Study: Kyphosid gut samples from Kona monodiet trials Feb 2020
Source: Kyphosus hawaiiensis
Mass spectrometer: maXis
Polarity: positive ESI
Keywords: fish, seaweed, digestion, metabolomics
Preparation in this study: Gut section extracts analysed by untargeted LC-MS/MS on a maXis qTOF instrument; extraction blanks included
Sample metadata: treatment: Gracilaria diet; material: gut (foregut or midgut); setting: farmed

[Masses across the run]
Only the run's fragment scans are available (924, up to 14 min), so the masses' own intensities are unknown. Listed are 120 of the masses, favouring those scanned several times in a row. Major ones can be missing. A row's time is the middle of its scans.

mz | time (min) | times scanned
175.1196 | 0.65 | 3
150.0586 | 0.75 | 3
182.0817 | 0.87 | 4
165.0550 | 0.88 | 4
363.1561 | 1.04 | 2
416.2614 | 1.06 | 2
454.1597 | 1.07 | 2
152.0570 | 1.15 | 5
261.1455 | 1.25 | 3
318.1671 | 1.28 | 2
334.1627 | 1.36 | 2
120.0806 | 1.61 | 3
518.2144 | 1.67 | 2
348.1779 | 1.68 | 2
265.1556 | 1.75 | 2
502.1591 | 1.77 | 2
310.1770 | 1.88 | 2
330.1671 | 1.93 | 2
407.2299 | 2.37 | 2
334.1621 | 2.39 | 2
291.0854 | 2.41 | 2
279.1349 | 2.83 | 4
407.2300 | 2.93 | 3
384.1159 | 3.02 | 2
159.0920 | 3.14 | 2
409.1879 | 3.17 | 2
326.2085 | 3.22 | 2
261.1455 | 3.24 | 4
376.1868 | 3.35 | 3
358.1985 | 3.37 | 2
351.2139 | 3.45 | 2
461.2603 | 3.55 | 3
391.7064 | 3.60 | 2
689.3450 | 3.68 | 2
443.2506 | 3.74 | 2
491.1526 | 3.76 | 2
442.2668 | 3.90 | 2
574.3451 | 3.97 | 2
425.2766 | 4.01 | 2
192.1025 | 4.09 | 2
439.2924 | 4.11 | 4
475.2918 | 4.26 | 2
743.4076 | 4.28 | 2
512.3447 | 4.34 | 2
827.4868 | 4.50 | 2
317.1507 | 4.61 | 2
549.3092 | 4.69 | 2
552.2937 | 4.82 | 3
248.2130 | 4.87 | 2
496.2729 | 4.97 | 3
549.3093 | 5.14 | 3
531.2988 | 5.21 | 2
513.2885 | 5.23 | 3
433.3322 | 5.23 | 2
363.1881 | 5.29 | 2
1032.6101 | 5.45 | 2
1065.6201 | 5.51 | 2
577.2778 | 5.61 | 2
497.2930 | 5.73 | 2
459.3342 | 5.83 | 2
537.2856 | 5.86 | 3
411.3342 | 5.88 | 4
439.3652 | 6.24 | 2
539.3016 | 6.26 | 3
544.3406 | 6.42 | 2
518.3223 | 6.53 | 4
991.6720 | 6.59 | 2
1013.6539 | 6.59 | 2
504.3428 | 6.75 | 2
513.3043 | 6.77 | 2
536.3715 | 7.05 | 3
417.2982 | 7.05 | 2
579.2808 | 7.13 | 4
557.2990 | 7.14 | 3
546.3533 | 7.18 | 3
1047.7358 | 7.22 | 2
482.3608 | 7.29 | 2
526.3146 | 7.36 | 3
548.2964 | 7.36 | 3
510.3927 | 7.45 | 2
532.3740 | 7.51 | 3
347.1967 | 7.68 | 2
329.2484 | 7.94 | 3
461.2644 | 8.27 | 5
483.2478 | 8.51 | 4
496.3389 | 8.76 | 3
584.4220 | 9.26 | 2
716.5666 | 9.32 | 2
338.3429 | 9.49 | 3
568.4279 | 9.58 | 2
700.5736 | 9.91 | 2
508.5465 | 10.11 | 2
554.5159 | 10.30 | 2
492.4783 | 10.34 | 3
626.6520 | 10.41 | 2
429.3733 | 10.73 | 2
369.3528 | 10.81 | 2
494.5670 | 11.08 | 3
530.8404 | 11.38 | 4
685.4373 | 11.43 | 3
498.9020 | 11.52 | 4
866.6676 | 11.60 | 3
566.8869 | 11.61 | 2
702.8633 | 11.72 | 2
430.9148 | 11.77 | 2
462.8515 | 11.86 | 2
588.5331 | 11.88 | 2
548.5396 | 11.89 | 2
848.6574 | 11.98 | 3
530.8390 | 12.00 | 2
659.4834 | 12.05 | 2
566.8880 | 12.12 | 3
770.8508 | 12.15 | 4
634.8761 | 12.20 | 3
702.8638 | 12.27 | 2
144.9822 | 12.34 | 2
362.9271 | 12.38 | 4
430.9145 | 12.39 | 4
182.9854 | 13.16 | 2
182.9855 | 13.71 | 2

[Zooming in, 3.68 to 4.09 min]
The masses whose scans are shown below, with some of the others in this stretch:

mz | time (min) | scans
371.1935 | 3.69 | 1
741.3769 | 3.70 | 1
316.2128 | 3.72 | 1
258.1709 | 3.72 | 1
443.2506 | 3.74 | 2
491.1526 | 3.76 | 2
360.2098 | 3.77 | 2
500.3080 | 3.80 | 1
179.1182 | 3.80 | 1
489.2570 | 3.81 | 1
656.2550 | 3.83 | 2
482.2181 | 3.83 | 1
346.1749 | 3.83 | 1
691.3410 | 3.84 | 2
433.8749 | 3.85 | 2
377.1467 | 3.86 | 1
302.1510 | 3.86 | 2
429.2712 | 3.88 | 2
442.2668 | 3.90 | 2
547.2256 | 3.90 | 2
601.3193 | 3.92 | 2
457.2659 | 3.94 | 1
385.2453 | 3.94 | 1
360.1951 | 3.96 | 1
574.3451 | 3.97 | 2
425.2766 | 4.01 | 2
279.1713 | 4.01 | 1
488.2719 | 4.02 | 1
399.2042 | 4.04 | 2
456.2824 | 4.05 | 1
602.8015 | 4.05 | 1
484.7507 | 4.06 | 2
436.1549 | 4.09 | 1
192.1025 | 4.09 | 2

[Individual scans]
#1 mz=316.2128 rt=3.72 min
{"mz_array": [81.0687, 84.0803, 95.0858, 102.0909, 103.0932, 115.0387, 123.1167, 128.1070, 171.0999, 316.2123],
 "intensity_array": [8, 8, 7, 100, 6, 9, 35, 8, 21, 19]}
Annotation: Ion C16H30NO5+, likely [M+H]+ of C16H29NO5; structure open. Estimated probability 0.87.
Peaks: 84.0803 C5H10N+ | 95.0858 C7H11+ | 102.0909 C5H12NO+ | 115.0387 C5H7O3+ | 123.1167 C9H15+ (loss of C7H15NO5) | 128.1070 C7H14NO+ (loss of C9H16O4) | 316.2123 C16H30NO5+ (precursor)
Chance of each structure for C16H29NO5 [M+H]+: COC(=O)CCC(=O)OCCN1C(C)(C)CC(O)CC1(C)C: 0.11 | CC1(C)CC(OC(=O)CCCC(=O)O)CC(C)(C)N1CCO (in silico): 0.03 | COC(=O)CCC(=O)OC1CC(C)(C)N(CCO)C(C)(C)C1 (in silico): 0.03 | not listed: 0.83

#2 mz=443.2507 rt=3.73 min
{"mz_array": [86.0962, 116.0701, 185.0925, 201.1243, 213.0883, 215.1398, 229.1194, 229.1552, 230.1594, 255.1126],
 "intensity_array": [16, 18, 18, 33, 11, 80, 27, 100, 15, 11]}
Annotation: Ion C20H35N4O7+, likely [M+H]+ of C20H34N4O7; structure open. Estimated probability 0.90.
Peaks: 86.0962 C5H12N+ | 116.0701 C5H10NO2+ | 185.0925 C8H13N2O3+ | 201.1243 C9H17N2O3+ | 213.0883 C12H11N3O+• | 215.1398 C10H19N2O3+ | 229.1194 C10H17N2O4+ | 229.1552 C11H21N2O3+

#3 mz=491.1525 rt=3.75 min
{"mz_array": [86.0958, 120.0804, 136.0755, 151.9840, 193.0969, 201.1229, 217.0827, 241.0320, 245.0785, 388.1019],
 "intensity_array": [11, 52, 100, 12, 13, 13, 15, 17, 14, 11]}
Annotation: By mass alone: 120.0804 C8H10N+, 86.0958 C5H12N+.

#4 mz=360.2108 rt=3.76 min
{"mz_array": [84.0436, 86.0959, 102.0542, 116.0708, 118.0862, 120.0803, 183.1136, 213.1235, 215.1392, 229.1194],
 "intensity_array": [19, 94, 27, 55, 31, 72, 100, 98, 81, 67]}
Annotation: [M+H]+ of C16H29N3O6; a weak lead is Glu-Leu-Val, CC(C)CC(NC(=O)C(N)CCC(=O)O)C(=O)NC(C(=O)O)C(C)C or something close to it. Estimated probability 0.50.
Peaks: 84.0436 C4H6NO+ | 86.0959 C5H12N+ | 102.0542 C4H8NO2+ | 116.0708 C5H10NO2+ | 118.0862 C5H12NO2+ | 120.0803 C8H10N+ | 183.1136 C9H15N2O2+ (loss of C7H15NO4) | 213.1235 C10H17N2O3+ (loss of C6H13NO3) | 215.1392 C10H19N2O3+ (loss of C6H11NO3) | 229.1194 C10H17N2O4+ (loss of C6H13NO2)

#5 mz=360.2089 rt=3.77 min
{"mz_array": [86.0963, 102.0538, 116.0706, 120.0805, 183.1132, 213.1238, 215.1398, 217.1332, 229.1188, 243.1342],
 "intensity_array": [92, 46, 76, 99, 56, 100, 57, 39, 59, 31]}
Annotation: By mass alone: 120.0805 C8H10N+, 116.0706 C5H10NO2+, 86.0963 C5H12N+.

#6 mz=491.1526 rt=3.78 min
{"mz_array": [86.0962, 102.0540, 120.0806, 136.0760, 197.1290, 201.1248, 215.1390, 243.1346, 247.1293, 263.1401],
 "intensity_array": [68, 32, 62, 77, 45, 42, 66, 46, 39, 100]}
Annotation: By mass alone: 136.0760 C8H10NO+, 120.0806 C8H10N+, 102.0540 C4H8NO2+, 86.0962 C5H12N+.

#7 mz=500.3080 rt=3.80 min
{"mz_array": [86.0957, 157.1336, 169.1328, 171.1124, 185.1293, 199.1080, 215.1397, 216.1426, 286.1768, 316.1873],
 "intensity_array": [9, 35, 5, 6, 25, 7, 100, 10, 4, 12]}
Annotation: Ion C23H42N5O7+, likely [M+H]+ of C23H41N5O7; structure open. Estimated probability 0.99. Likely class: Polypeptides.
Peaks: 86.0957 C5H12N+ | 157.1336 C8H17N2O+ | 169.1328 C9H17N2O+ | 171.1124 C8H15N2O2+ | 185.1293 C9H17N2O2+ | 199.1080 C9H15N2O3+ | 215.1397 C10H19N2O3+ | 316.1873 C14H26N3O5+ (loss of C9H16N2O2)
Chance of each structure for C23H41N5O7 [M+H]+: CCC(C)C(NC(=O)C(C)N)C(=O)NC(C(=O)N1CCCC1C(=O)NC(C(=O)O)C(C)C)C(C)O (in silico): 0.05 | CC(C)CC(NC(=O)C(C)N)C(=O)NC(C(=O)N1CCCC1C(=O)NC(C(=O)O)C(C)C)C(C)O (in silico): 0.05 | CCC(C)C(N)C(=O)NC(C)C(=O)NC(C(=O)N1CCCC1C(=O)NC(C(=O)O)C(C)C)C(C)O (in silico): 0.04 | not listed: 0.86

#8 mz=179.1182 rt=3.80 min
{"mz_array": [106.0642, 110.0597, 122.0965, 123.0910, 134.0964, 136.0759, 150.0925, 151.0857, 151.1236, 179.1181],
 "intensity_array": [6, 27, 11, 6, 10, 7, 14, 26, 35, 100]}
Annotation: The ion is C10H15N2O+. Estimated probability 0.99.
Peaks: 106.0642 C7H8N+ (loss of C3H7NO) | 110.0597 C6H8NO+ (loss of C4H7N) | 122.0965 C8H12N+ (loss of C2H3NO) | 123.0910 C7H11N2+ (loss of C3H4O) | 134.0964 C9H12N+ (loss of CH3NO) | 136.0759 C8H10NO+ (loss of C2H5N) | 151.0857 C8H11N2O+ (loss of C2H4) | 151.1236 C9H15N2+ (loss of CO) | 179.1181 C10H15N2O+ (precursor)

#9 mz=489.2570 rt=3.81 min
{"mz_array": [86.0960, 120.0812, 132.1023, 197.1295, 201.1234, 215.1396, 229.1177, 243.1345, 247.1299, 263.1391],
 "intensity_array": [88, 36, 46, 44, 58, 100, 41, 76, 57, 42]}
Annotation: Ion C21H37N4O9+, likely [M+H]+ of C21H36N4O9; structure open. Estimated probability 0.95. Likely class: Polypeptides.
Peaks: 86.0960 C5H12N+ | 120.0812 C8H10N+ | 132.1023 C6H14NO2+ | 201.1234 C9H17N2O3+ | 215.1396 C10H19N2O3+ | 229.1177 C10H17N2O4+ | 243.1345 C11H19N2O4+ | 247.1299 C10H19N2O5+ | 263.1391 C14H19N2O3+

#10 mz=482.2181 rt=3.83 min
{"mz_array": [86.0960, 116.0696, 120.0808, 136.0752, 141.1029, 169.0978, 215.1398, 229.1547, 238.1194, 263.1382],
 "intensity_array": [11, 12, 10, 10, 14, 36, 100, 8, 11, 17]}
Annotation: By mass alone: 141.1029 C7H13N2O+, 120.0808 C8H10N+, 116.0696 C5H10NO2+, 86.0960 C5H12N+.

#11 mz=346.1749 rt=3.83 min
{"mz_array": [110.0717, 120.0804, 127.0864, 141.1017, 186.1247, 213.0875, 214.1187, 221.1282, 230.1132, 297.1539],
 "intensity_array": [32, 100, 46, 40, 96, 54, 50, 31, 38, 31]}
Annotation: By mass alone: 120.0804 C8H10N+.

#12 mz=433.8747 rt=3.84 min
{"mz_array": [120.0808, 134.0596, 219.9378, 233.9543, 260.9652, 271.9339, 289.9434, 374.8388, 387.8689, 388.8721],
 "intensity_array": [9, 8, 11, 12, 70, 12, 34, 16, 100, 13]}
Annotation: The ion is C14H10BrClNO2S3+. Estimated probability 1.00. Likely class: Carboxylic acids and derivatives.
Peaks: 134.0596 C8H8NO+ | 233.9543 C10H5BrNO+ (loss of C4H5ClOS3) | 387.8689 C13H8BrClNS3+ (loss of CH2O2)

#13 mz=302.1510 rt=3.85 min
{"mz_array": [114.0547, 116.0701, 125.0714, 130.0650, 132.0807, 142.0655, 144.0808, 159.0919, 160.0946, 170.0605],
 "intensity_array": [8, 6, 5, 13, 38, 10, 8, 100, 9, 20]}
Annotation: Likely trp-pro, NC(Cc1c[nH]c2ccccc12)C(=O)N1CCCC1C(=O)O or a close isomer (C16H19N3O3, [M+H]+). Estimated probability 0.85. Likely class: Carboxylic acids and derivatives.
Peaks: 114.0547 C5H8NO2+ (loss of C11H12N2O) | 116.0701 C5H10NO2+ (loss of C11H10N2O) | 125.0714 C6H9N2O+ (loss of C10H11NO2) | 130.0650 C9H8N+ (loss of C7H12N2O3) | 132.0807 C9H10N+ (loss of C7H10N2O3) | 142.0655 C10H8N+ (loss of C6H12N2O3) | 144.0808 C10H10N+ (loss of C6H10N2O3) | 159.0919 C10H11N2+ (loss of C6H9NO3) | 170.0605 C11H8NO+ (loss of C5H12N2O2)

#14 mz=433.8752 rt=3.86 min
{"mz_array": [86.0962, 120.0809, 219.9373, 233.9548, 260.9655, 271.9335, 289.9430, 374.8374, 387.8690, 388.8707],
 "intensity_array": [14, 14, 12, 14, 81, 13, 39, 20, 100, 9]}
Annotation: The ion is C14H10BrClNO2S3+. Estimated probability 1.00.
Peaks: 233.9548 C10H5BrNO+ (loss of C4H5ClOS3) | 271.9335 C10H9BrS2+• | 374.8374 C12H5BrClOS3+ (loss of C2H5NO) | 387.8690 C13H8BrClNS3+ (loss of CH2O2)

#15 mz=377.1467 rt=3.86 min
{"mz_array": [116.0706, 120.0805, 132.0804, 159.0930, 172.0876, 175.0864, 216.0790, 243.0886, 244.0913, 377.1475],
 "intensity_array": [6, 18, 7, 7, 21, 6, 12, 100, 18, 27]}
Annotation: [M+H]+ of C17H20N4O6, probably Riboflavin, Cc1cc2nc3c(=O)[nH]c(=O)nc-3n(CC(O)C(O)C(O)CO)c2cc1C. Estimated probability 0.88.
Peaks: 116.0706 C5H10NO2+ | 120.0805 C8H10N+ | 132.0804 C9H10N+ | 172.0876 C10H10N3+ | 175.0864 C10H11N2O+ | 216.0790 C13H12O3+• | 377.1475 C17H21N4O6+ (precursor)
Chance of each structure for C17H20N4O6 [M+H]+: Riboflavin, Cc1cc2nc3c(=O)[nH]c(=O)nc-3n(CC(O)C(O)C(O)CO)c2cc1C: 0.88 | not listed: 0.12

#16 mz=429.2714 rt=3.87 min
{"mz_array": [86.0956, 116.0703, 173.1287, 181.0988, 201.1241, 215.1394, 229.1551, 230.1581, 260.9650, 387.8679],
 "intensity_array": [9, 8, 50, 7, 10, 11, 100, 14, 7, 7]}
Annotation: Ion C20H37N4O6+, likely [M+H]+ of C20H36N4O6; structure open. Estimated probability 0.96.
Peaks: 86.0956 C5H12N+ | 116.0703 C5H10NO2+ | 173.1287 C8H17N2O2+ | 201.1241 C9H17N2O3+ | 215.1394 C10H19N2O3+ | 229.1551 C11H21N2O3+
Chance of each structure for C20H36N4O6 [M+H]+: CCC(C)C(NC(=O)C1CCCN1C(=O)C(NC(=O)C(N)C(C)O)C(C)C)C(=O)O (in silico): 0.07 | CC(C)CC(NC(=O)C1CCCN1C(=O)C(NC(=O)C(N)C(C)O)C(C)C)C(=O)O (in silico): 0.06 | not listed: 0.87

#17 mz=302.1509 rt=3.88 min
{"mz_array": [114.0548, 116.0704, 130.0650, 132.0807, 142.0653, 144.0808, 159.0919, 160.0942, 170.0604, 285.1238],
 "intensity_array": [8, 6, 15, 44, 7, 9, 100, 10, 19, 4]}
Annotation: Level 3: C16H19N3O3 | [M+H]+ | trp-pro or isomer | NC(Cc1c[nH]c2ccccc12)C(=O)N1CCCC1C(=O)O. Compound class: Organic acids and derivatives / Carboxylic acids and derivatives.
Peaks: 132.0807 C9H10N+ (loss of C7H10N2O3) | 144.0808 C10H10N+ (loss of C6H10N2O3) | 159.0919 C10H11N2+ (loss of C6H9NO3) | 170.0604 C11H8NO+ (loss of C5H12N2O2) | 285.1238 C16H17N2O3+ (loss of NH3)

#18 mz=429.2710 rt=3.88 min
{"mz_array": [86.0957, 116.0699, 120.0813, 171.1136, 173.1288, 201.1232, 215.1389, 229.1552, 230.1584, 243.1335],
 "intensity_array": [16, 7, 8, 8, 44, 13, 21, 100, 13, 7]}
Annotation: Ion C20H37N4O6+, likely [M+H]+ of C20H36N4O6; structure open. Estimated probability 0.96.
Peaks: 86.0957 C5H12N+ | 116.0699 C5H10NO2+ | 120.0813 C8H10N+ | 171.1136 C8H15N2O2+ | 173.1288 C8H17N2O2+ | 201.1232 C9H17N2O3+ | 215.1389 C10H19N2O3+ | 229.1552 C11H21N2O3+ | 243.1335 C11H19N2O4+ (loss of C9H18N2O2)
Chance of each structure for C20H36N4O6 [M+H]+: CCC(C)C(NC(=O)C1CCCN1C(=O)C(NC(=O)C(N)C(C)O)C(C)C)C(=O)O (in silico): 0.07 | CC(C)CC(NC(=O)C1CCCN1C(=O)C(NC(=O)C(N)C(C)O)C(C)C)C(=O)O (in silico): 0.06 | not listed: 0.87

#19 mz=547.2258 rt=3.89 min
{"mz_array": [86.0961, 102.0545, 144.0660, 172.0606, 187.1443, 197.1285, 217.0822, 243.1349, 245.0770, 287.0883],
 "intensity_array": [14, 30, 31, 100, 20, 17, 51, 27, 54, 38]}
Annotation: By mass alone: 144.0660 C6H10NO3+, 102.0545 C4H8NO2+, 86.0961 C5H12N+.

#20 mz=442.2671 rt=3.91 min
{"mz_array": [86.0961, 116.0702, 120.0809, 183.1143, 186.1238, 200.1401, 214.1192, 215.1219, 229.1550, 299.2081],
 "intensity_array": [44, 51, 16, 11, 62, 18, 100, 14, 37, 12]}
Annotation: Ion C20H36N5O6+, likely [M+H]+ of C20H35N5O6; structure open. Estimated probability 0.98.
Peaks: 86.0961 C5H12N+ | 116.0702 C5H10NO2+ | 120.0809 C8H10N+ | 186.1238 C8H16N3O2+ | 200.1401 C9H18N3O2+ | 214.1192 C9H16N3O3+ | 229.1550 C11H21N2O3+ | 299.2081 C14H27N4O3+ (loss of C6H9NO3)

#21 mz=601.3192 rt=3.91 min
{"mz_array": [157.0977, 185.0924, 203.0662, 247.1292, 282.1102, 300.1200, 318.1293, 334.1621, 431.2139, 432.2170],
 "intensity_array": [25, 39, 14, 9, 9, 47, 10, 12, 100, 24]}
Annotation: Unassigned.

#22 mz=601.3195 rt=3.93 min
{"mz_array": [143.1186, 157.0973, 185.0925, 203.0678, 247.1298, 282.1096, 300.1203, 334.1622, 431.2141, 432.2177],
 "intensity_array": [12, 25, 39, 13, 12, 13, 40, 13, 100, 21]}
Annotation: By mass alone: 143.1186 C7H15N2O+.

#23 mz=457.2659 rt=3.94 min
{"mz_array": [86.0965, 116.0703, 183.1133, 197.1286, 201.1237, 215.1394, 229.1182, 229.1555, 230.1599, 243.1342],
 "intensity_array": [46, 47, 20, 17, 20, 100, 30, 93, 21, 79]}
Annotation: Best ion formula, uncertain: C21H37N4O7+. Estimated probability 0.56.
Peaks: 86.0965 C5H12N+ | 116.0703 C5H10NO2+ | 183.1133 C9H15N2O2+ | 197.1286 C10H17N2O2+ | 201.1237 C9H17N2O3+ | 215.1394 C10H19N2O3+ | 229.1182 C10H17N2O4+ | 229.1555 C11H21N2O3+ | 243.1342 C11H19N2O4+

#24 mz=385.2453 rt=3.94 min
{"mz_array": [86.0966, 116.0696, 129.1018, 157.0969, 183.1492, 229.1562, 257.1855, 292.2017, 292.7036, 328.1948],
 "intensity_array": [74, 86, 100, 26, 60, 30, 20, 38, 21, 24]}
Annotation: Ion C18H33N4O5+, likely [M+H]+ of C18H32N4O5; structure open. Estimated probability 0.98.
Peaks: 86.0966 C5H12N+ | 116.0696 C5H10NO2+ | 129.1018 C6H13N2O+ | 157.0969 C7H13N2O2+ | 183.1492 C10H19N2O+ | 257.1855 C13H25N2O3+ (loss of C5H8N2O2) | 292.2017 C16H26N3O2+ (loss of C2H7NO3)
Chance of each structure for C18H32N4O5 [M+H]+: CCC(C)C(NC(=O)C(NC(=O)CN)C(C)C)C(=O)N1CCCC1C(=O)O (in silico): 0.07 | CC(C)CC(NC(=O)C(NC(=O)CN)C(C)C)C(=O)N1CCCC1C(=O)O (in silico): 0.04 | not listed: 0.89

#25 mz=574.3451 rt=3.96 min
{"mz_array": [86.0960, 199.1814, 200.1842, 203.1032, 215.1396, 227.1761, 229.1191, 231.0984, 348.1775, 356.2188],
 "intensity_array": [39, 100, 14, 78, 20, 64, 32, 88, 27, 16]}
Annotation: Ion C26H48N5O9+, likely [M+H]+ of C26H47N5O9; structure open. Estimated probability 0.99.
Peaks: 86.0960 C5H12N+ | 199.1814 C11H23N2O+ | 203.1032 C8H15N2O4+ | 215.1396 C10H19N2O3+ | 227.1761 C12H23N2O2+ | 229.1191 C10H17N2O4+ | 231.0984 C9H15N2O5+ | 356.2188 C17H30N3O5+

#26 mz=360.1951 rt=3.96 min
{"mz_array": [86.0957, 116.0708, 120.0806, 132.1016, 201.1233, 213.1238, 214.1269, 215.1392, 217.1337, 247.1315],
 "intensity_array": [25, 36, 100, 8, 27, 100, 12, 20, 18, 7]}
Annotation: Likely Phe-Pro-Pro, NC(Cc1ccccc1)C(=O)N1CCCC1C(=O)N1CCCC1C(=O)O or a close isomer (C19H25N3O4, [M+H]+). Estimated probability 0.73.
Peaks: 86.0957 C5H12N+ | 116.0708 C5H10NO2+ | 120.0806 C8H10N+ | 132.1016 C6H14NO2+ | 201.1233 C9H17N2O3+ (loss of C10H9NO) | 213.1238 C10H17N2O3+ (loss of C9H9NO) | 215.1392 C10H19N2O3+ (loss of C9H7NO) | 217.1337 C13H17N2O+ (loss of C6H9NO3)

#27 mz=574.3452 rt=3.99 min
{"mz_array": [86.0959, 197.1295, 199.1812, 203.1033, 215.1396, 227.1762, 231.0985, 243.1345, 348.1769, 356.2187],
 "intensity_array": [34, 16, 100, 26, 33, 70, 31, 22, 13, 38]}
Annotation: Ion C26H48N5O9+, likely [M+H]+ of C26H47N5O9; structure open. Estimated probability 1.00.
Peaks: 86.0959 C5H12N+ | 199.1812 C11H23N2O+ | 203.1033 C8H15N2O4+ | 215.1396 C10H19N2O3+ | 227.1762 C12H23N2O2+ | 231.0985 C9H15N2O5+ | 243.1345 C11H19N2O4+ | 348.1769 C14H26N3O7+ | 356.2187 C17H30N3O5+

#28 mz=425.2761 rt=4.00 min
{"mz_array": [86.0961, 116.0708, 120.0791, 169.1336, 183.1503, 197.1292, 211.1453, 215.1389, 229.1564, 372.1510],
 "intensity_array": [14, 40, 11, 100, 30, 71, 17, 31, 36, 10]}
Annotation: Ion C21H37N4O5+, likely [M+H]+ of C21H36N4O5; structure open. Estimated probability 0.98.
Peaks: 86.0961 C5H12N+ | 116.0708 C5H10NO2+ | 169.1336 C9H17N2O+ | 197.1292 C10H17N2O2+ | 215.1389 C10H19N2O3+ | 229.1564 C14H19N3+•
Chance of each structure for C21H36N4O5 [M+H]+: CC(C)CC(NC(=O)C(NC(=O)C1CCCN1)C(C)C)C(=O)N1CCCC1C(=O)O (in silico): 0.07 | CCC(C)C(NC(=O)C(NC(=O)C1CCCN1)C(C)C)C(=O)N1CCCC1C(=O)O (in silico): 0.05 | not listed: 0.88

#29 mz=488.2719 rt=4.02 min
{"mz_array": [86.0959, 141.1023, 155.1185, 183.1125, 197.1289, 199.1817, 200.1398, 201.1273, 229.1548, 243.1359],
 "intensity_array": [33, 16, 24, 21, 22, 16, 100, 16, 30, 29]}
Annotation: Ion C21H38N5O8+, likely [M+H]+ of C21H37N5O8; structure open. Estimated probability 0.94.
Peaks: 86.0959 C5H12N+ | 141.1023 C7H13N2O+ | 155.1185 C8H15N2O+ | 183.1125 C9H15N2O2+ | 197.1289 C10H17N2O2+ | 200.1398 C9H18N3O2+ | 201.1273 C14H17O+ | 229.1548 C11H21N2O3+ | 243.1359 C14H17N3O+•

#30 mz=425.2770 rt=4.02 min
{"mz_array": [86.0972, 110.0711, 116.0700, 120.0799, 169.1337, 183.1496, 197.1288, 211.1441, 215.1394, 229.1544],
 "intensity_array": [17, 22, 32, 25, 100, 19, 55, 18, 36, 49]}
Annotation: Ion C21H37N4O5+, likely [M+H]+ of C21H36N4O5; structure open. Estimated probability 0.98.
Peaks: 86.0972 C5H12N+ | 110.0711 C5H8N3+ | 116.0700 C5H10NO2+ | 120.0799 C8H10N+ | 169.1337 C9H17N2O+ | 183.1496 C10H19N2O+ | 197.1288 C10H17N2O2+ | 211.1441 C11H19N2O2+ | 215.1394 C10H19N2O3+ | 229.1544 C11H21N2O3+ (loss of C10H16N2O2)
Chance of each structure for C21H36N4O5 [M+H]+: CC(C)CC(NC(=O)C(NC(=O)C1CCCN1)C(C)C)C(=O)N1CCCC1C(=O)O (in silico): 0.07 | CCC(C)C(NC(=O)C(NC(=O)C1CCCN1)C(C)C)C(=O)N1CCCC1C(=O)O (in silico): 0.05 | not listed: 0.88

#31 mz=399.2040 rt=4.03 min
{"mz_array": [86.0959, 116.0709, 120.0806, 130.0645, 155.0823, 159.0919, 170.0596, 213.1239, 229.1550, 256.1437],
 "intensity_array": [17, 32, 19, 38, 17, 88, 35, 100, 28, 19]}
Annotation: Likely NC(Cc1c[nH]c2ccccc12)C(=O)N1CCCC1C(=O)N1CCCC1C(=O)O or a close isomer (C21H26N4O4, [M+H]+). Estimated probability 0.72.
Peaks: 86.0959 C5H12N+ | 116.0709 C5H10NO2+ | 120.0806 C8H10N+ | 130.0645 C9H8N+ | 155.0823 C7H11N2O2+ | 159.0919 C10H11N2+ | 170.0596 C11H8NO+ | 213.1239 C10H17N2O3+ (loss of C11H10N2O) | 229.1550 C11H21N2O3+ (loss of C10H6N2O) | 256.1437 C15H18N3O+ (loss of C6H9NO3)

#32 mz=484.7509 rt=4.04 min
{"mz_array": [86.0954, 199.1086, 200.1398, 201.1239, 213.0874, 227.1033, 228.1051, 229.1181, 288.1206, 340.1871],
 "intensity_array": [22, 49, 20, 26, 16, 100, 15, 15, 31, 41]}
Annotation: By mass alone: 86.0954 C5H12N+.

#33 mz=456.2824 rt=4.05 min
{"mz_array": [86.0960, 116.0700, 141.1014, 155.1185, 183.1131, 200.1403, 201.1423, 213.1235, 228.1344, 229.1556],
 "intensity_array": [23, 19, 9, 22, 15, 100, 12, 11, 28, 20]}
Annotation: Ion C21H38N5O6+, likely [M+H]+ of C21H37N5O6; structure open. Estimated probability 0.96.
Peaks: 86.0960 C5H12N+ | 116.0700 C5H10NO2+ | 141.1014 C7H13N2O+ | 155.1185 C8H15N2O+ | 183.1131 C9H15N2O2+ | 213.1235 C10H17N2O3+ | 228.1344 C10H18N3O3+ | 229.1556 C11H21N2O3+
Chance of each structure for C21H37N5O6 [M+H]+: CC(C)CC(NC(=O)C(N)CC(N)=O)C(=O)NC(CC(C)C)C(=O)N1CCCC1C(=O)O (in silico): 0.05 | CCC(C)C(NC(=O)C(N)CC(N)=O)C(=O)NC(CC(C)C)C(=O)N1CCCC1C(=O)O (in silico): 0.04 | CCC(C)C(NC(=O)C(CC(C)C)NC(=O)C(N)CC(N)=O)C(=O)N1CCCC1C(=O)O (in silico): 0.03 | not listed: 0.88

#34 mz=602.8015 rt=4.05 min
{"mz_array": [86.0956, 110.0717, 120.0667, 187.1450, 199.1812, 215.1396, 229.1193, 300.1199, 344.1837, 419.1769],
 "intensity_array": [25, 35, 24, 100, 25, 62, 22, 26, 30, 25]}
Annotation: By mass alone: 86.0956 C5H12N+.

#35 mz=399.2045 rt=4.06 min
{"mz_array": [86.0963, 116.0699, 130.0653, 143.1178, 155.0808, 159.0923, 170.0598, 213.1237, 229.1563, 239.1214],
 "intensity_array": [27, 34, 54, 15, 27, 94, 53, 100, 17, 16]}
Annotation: Likely NC(Cc1c[nH]c2ccccc12)C(=O)N1CCCC1C(=O)N1CCCC1C(=O)O or a close isomer (C21H26N4O4, [M+H]+). Estimated probability 0.72.
Peaks: 86.0963 C5H12N+ | 116.0699 C5H10NO2+ | 130.0653 C9H8N+ | 143.1178 C7H15N2O+ | 155.0808 C7H11N2O2+ | 159.0923 C10H11N2+ | 170.0598 C11H8NO+ | 213.1237 C10H17N2O3+ (loss of C11H10N2O) | 229.1563 C14H19N3+•

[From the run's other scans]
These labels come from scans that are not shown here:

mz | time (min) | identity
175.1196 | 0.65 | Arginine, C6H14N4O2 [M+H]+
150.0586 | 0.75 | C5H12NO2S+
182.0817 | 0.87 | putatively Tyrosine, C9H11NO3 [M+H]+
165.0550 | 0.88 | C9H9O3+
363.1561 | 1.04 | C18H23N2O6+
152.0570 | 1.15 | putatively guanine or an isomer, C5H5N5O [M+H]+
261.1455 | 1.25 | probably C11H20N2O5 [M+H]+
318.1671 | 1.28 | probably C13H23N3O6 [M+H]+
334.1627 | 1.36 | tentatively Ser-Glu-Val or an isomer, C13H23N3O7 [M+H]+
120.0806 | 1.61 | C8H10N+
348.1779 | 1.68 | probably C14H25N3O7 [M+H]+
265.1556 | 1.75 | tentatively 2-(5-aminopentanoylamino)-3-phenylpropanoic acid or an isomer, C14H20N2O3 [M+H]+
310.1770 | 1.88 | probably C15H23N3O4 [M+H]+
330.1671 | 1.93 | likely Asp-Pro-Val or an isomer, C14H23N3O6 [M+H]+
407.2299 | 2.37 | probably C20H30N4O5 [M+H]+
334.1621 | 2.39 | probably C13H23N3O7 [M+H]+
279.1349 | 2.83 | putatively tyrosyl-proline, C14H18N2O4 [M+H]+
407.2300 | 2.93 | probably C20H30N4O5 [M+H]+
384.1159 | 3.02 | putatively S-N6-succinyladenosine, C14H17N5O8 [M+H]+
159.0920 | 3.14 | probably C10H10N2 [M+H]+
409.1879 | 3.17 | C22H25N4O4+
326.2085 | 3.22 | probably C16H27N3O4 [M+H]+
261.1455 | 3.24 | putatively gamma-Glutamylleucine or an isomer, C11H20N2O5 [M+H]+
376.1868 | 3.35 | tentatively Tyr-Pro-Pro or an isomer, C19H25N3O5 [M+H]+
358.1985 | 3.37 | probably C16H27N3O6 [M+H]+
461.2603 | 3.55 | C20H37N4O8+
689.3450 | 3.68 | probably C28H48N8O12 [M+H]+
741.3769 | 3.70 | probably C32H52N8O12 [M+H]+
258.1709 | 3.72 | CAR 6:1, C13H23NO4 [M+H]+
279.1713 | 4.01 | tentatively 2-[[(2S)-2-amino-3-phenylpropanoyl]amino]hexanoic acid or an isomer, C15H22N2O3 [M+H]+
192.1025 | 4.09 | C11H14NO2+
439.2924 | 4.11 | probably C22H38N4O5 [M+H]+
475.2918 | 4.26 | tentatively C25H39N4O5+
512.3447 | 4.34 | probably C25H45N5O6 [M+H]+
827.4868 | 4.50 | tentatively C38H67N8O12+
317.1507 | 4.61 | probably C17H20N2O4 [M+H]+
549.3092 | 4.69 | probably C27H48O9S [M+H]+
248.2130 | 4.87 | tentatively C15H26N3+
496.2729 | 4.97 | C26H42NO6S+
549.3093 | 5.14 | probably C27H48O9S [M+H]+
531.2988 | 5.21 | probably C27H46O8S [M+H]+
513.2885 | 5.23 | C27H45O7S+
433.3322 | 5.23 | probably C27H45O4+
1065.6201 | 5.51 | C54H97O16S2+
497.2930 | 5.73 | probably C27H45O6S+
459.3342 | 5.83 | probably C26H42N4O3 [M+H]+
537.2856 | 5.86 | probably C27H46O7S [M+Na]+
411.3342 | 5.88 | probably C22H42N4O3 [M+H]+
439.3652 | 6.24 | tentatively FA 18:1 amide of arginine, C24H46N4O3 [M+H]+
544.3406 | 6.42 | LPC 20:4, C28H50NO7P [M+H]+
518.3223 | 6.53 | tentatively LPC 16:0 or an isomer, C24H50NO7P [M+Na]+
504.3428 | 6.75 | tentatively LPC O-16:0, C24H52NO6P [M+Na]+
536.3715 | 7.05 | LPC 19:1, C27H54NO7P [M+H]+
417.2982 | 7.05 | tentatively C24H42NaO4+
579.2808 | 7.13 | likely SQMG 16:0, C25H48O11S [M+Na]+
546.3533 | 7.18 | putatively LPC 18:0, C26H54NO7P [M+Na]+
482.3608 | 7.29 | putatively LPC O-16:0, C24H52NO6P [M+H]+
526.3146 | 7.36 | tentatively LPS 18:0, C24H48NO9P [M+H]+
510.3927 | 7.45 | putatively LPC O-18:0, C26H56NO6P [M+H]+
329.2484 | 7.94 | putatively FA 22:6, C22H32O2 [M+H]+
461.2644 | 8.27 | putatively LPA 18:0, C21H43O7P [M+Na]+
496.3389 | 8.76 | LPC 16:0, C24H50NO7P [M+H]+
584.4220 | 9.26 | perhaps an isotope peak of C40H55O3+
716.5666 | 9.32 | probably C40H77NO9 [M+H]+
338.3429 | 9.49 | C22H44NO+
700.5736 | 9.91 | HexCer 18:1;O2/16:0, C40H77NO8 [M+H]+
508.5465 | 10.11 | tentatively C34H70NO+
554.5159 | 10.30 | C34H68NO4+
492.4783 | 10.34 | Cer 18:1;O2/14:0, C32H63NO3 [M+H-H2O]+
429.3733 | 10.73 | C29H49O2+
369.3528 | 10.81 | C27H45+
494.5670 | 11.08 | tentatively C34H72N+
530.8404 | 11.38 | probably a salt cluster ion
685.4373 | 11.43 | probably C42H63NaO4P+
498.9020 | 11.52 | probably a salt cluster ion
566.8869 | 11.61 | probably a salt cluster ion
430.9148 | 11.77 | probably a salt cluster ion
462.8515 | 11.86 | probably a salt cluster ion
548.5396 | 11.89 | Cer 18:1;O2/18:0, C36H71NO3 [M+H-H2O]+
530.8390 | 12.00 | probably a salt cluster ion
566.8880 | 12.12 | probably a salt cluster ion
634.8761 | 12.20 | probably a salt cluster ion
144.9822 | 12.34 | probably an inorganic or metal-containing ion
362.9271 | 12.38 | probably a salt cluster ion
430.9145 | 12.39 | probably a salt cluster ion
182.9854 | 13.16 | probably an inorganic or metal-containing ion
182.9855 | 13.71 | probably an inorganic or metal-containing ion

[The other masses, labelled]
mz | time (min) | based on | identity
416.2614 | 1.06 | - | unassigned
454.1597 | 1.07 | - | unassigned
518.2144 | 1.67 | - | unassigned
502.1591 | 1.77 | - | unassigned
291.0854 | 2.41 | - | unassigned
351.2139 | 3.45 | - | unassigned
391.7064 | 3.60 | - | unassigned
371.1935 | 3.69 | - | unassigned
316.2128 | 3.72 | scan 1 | probably C16H29NO5 [M+H]+
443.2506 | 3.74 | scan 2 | probably C20H34N4O7 [M+H]+
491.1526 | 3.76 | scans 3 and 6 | unassigned
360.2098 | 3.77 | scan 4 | tentatively Glu-Leu-Val or an isomer, C16H29N3O6 [M+H]+
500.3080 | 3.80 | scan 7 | probably C23H41N5O7 [M+H]+
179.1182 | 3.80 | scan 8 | C10H15N2O+
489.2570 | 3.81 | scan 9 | probably C21H36N4O9 [M+H]+
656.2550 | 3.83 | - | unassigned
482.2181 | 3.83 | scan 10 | unassigned
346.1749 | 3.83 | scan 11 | unassigned
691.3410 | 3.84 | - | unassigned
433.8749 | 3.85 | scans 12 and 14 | C14H10BrClNO2S3+
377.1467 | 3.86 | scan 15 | likely Riboflavin, C17H20N4O6 [M+H]+
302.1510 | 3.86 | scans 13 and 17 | likely trp-pro or an isomer, C16H19N3O3 [M+H]+
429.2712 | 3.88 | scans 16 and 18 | probably C20H36N4O6 [M+H]+
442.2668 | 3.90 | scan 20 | probably C20H35N5O6 [M+H]+
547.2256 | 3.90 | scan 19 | unassigned
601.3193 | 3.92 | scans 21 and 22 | unassigned
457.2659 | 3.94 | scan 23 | tentatively C21H37N4O7+
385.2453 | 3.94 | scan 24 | probably C18H32N4O5 [M+H]+
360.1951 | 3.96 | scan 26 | likely Phe-Pro-Pro or an isomer, C19H25N3O4 [M+H]+
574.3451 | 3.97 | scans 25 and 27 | probably C26H47N5O9 [M+H]+
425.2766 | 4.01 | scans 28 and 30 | probably C21H36N4O5 [M+H]+
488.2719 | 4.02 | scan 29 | probably C21H37N5O8 [M+H]+
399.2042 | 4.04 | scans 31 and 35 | likely NC(Cc1c[nH]c2ccccc12)C(=O)N1CCCC1C(=O)N1CCCC1C(=O)O or an isomer, C21H26N4O4 [M+H]+
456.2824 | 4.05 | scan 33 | probably C21H37N5O6 [M+H]+
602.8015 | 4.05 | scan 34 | unassigned
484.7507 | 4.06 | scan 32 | unassigned
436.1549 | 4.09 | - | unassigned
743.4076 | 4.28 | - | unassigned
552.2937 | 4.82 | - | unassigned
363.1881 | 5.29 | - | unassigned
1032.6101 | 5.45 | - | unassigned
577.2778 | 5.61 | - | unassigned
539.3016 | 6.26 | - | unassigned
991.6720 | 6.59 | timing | probably [2M+H]+ of the molecule that gives 518.3223 (tentatively LPC 16:0 or an isomer)
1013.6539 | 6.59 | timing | probably [2M+Na]+ of the molecule that gives 518.3223 (tentatively LPC 16:0 or an isomer)
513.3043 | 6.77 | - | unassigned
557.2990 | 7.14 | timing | probably [M+H]+ of the molecule that gives 579.2808 (likely SQMG 16:0)
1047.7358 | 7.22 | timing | probably [2M+H]+ of the molecule that gives 546.3533 (putatively LPC 18:0)
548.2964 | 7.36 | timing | probably [M+Na]+ of the molecule that gives 526.3146 (tentatively LPS 18:0)
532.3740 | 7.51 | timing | probably [M+Na]+ of the molecule that gives 510.3927 (putatively LPC O-18:0)
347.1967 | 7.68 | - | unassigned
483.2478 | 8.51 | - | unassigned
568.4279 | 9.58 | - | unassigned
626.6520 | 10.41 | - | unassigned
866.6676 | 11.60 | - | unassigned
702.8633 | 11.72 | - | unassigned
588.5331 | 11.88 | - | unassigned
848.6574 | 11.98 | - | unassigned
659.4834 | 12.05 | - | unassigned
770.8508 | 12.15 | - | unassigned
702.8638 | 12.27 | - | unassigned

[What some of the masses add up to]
- At 6.53 min, 3 masses probably come from one molecule, tentatively LPC 16:0 or an isomer (C24H50NO7P): 518.3223 [M+Na]+, 991.6720 [2M+H]+ and 1013.6539 [2M+Na]+.
- At 7.13 min, 2 masses probably come from one molecule, likely SQMG 16:0 (C25H48O11S): 579.2808 [M+Na]+ and 557.2990 [M+H]+.
- At 7.18 min, 2 masses probably come from one molecule, putatively LPC 18:0 (C26H54NO7P): 546.3533 [M+Na]+ and 1047.7358 [2M+H]+.
- At 7.36 min, 2 masses probably come from one molecule, tentatively LPS 18:0 (C24H48NO9P): 526.3146 [M+H]+ and 548.2964 [M+Na]+.
- At 7.45 min, 2 masses probably come from one molecule, putatively LPC O-18:0 (C26H56NO6P): 510.3927 [M+H]+ and 532.3740 [M+Na]+.